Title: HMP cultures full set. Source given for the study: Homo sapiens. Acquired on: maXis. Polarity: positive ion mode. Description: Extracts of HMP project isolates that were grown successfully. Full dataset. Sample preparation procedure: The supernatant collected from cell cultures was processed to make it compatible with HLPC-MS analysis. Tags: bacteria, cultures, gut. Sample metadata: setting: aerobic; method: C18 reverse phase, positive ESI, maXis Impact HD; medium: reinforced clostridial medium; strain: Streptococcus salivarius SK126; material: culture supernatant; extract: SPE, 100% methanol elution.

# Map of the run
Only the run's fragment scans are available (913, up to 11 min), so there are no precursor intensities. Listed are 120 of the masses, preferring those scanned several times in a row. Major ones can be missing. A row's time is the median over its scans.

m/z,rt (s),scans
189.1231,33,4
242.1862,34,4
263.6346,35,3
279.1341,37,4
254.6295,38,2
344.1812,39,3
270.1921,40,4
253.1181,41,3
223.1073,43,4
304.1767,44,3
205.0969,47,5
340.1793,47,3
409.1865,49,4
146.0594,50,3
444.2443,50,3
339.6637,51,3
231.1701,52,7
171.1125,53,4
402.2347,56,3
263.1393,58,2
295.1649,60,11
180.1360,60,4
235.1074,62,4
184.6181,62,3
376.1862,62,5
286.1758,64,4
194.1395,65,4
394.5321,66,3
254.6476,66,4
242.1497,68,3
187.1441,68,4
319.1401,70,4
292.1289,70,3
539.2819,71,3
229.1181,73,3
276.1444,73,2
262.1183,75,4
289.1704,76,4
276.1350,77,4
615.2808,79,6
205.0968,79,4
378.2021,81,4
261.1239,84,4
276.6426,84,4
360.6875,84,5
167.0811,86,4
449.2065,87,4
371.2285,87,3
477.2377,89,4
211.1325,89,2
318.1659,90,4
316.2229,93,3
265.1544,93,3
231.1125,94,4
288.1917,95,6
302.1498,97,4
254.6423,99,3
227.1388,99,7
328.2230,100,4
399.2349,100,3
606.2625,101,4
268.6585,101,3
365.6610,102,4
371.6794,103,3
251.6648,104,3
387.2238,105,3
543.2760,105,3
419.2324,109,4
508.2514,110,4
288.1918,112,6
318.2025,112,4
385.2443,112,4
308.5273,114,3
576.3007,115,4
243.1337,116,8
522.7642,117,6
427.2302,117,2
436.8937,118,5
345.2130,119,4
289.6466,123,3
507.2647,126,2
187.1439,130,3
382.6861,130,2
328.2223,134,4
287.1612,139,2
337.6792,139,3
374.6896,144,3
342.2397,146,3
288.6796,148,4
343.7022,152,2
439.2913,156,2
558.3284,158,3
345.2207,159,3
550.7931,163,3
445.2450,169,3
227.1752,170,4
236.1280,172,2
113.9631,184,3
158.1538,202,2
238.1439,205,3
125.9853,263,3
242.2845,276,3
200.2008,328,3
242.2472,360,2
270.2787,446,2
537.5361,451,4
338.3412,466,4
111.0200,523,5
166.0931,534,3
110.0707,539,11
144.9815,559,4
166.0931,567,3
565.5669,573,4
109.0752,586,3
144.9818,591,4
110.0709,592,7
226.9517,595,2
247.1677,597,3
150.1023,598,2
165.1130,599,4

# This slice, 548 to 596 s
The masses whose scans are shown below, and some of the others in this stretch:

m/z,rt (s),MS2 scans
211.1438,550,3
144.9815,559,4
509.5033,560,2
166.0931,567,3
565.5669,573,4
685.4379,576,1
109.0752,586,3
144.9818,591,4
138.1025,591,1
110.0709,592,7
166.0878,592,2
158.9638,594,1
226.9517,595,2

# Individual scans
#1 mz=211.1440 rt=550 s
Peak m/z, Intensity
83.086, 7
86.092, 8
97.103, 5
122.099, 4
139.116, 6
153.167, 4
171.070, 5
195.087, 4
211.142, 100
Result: Best ion formula, uncertain: C11H19N2O2+.

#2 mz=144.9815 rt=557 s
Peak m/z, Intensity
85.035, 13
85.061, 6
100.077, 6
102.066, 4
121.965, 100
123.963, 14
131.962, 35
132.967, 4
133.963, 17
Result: Likely inorganic or metal-containing ion. Estimated probability 0.80.

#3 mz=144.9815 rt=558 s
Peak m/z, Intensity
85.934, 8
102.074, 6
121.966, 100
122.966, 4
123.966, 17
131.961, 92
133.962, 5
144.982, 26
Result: Likely inorganic or metal-containing ion. Estimated probability 0.80.

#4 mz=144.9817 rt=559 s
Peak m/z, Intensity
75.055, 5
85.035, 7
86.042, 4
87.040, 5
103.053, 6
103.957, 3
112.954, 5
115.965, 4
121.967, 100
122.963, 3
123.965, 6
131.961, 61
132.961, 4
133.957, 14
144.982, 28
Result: Likely inorganic or metal-containing ion. Estimated probability 0.80.

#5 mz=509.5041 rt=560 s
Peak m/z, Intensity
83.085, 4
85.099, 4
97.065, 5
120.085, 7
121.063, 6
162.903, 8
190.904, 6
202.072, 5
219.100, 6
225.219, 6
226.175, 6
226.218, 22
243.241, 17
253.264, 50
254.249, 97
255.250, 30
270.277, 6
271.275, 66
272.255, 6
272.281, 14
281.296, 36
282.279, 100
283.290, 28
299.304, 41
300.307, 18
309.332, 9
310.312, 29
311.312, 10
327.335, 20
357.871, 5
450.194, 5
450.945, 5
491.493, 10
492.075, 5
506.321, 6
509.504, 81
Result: [M+H]+ of C32H64N2O2; probably N-[2-(tetradecanoylamino)ethyl]hexadecanamide, CCCCCCCCCCCCCCCC(=O)NCCNC(=O)CCCCCCCCCCCCC or a near isomer. Estimated probability 0.73. Class: Fatty Acyls.
Peak assignments:
m/z 83.085 C6H11+
m/z 97.065 C6H9O+
m/z 121.063 C8H9O+
m/z 225.219 C15H29O+
m/z 243.241 C14H31N2O+
m/z 253.264 C16H33N2+
m/z 270.277 C17H36NO+
m/z 271.275 C16H35N2O+
m/z 272.255 C16H34NO2+
m/z 281.296 C18H37N2+
m/z 282.279 C18H36NO+
m/z 299.304 C18H39N2O+
m/z 327.335 C20H43N2O+ (loss of C12H22O)
m/z 491.493 C32H63N2O+ (loss of H2O)
m/z 509.504 C32H65N2O2+ precursor

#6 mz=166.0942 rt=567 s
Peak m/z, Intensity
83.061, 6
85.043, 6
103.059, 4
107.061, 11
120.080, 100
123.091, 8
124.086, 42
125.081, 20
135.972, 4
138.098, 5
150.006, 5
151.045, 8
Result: Low-mass fragments fit 83.061 C4H7N2+.

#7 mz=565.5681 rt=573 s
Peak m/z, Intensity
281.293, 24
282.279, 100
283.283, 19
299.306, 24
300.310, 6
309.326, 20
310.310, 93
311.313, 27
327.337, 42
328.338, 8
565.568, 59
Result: [M+H]+ of C36H72N2O2; probably N-[2-(hexadecanoylamino)ethyl]octadecanamide, CCCCCCCCCCCCCCCCCC(=O)NCCNC(=O)CCCCCCCCCCCCCCC or a near isomer. Estimated probability 0.73. Class: Fatty Acyls.
Peak assignments:
m/z 281.293 C18H37N2+
m/z 282.279 C18H36NO+
m/z 299.306 C18H39N2O+
m/z 309.326 C20H41N2+
m/z 310.310 C20H40NO+
m/z 327.337 C20H43N2O+
m/z 565.568 C36H73N2O2+ precursor

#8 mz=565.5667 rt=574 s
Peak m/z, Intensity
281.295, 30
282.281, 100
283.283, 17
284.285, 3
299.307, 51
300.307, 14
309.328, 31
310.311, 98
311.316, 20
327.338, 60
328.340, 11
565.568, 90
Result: The ion is C36H73N2O2+. A better scan would help confirm this.

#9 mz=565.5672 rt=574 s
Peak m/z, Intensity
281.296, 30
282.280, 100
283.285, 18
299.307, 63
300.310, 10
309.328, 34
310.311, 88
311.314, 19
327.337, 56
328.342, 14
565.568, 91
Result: [M+H]+ of C36H72N2O2; probably N-[2-(hexadecanoylamino)ethyl]octadecanamide, CCCCCCCCCCCCCCCCCC(=O)NCCNC(=O)CCCCCCCCCCCCCCC or a near isomer. Estimated probability 0.73. Class: Fatty Acyls.
Peak assignments:
m/z 282.280 C18H36NO+
m/z 310.311 C20H40NO+
m/z 327.337 C20H43N2O+
m/z 565.568 C36H73N2O2+ precursor

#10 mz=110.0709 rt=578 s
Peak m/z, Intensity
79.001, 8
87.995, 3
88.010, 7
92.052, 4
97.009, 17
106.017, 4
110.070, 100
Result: The ion is C5H8N3+. A better scan would help confirm this.

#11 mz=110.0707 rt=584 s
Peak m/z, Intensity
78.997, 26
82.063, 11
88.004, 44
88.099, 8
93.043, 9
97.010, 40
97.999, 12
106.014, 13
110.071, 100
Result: Ion C5H8N3+, likely [M+H]+ of C5H7N3; structure open.

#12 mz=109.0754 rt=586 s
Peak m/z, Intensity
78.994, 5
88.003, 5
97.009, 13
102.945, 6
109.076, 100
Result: Best ion formula, uncertain: C6H9N2+.

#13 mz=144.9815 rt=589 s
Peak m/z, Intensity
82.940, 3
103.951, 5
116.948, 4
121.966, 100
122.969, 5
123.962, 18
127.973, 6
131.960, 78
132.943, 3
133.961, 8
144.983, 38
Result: Likely inorganic or metal-containing ion. Estimated probability 0.80.

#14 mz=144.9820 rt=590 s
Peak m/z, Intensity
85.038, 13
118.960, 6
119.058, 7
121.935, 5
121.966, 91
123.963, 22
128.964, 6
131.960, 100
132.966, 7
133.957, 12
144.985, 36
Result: Likely inorganic or metal-containing ion. Estimated probability 0.80.

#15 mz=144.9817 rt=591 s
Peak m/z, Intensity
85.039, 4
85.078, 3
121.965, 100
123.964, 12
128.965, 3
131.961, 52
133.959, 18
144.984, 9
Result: Likely inorganic or metal-containing ion. Estimated probability 0.80.

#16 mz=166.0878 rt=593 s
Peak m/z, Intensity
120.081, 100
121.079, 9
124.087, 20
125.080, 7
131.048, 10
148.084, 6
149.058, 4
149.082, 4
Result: Likely Phenylalanine, NC(Cc1ccccc1)C(=O)O (C9H11NO2, [M+H]+). Estimated probability 0.89. Class: Carboxylic acids and derivatives.
Ranked candidates for C9H11NO2 [M+H]+:
Phenylalanine, NC(Cc1ccccc1)C(=O)O 89%
not listed 11%
Peak assignments:
m/z 131.048 C9H7O+ (loss of H2O + NH3)

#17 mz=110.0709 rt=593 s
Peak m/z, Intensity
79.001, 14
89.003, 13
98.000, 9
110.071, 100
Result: Ion C5H8N3+, likely [M+H]+ of C5H7N3; structure open.

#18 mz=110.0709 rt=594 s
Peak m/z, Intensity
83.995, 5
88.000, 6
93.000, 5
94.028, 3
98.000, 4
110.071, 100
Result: The ion is C5H8N3+. A better scan would help confirm this.

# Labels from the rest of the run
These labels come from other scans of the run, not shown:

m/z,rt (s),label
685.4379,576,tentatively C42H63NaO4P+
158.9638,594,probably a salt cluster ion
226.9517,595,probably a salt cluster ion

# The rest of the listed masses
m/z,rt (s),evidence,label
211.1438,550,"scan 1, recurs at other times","tentatively C11H19N2O2+ (perhaps background, or a peak's tail)"
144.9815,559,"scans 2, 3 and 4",probably an inorganic or metal-containing ion
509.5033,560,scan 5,"likely N-[2-(tetradecanoylamino)ethyl]hexadecanamide or an isomer, C32H64N2O2 [M+H]+, usually a lab contaminant"
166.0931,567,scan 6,no label
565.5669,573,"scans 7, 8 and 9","likely N-[2-(hexadecanoylamino)ethyl]octadecanamide or an isomer, C36H72N2O2 [M+H]+, usually a lab contaminant"
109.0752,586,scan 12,tentatively C6H9N2+
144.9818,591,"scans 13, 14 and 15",probably an inorganic or metal-containing ion
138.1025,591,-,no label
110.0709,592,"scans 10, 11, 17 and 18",probably C5H7N3 [M+H]+
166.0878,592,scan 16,"likely Phenylalanine, C9H11NO2 [M+H]+"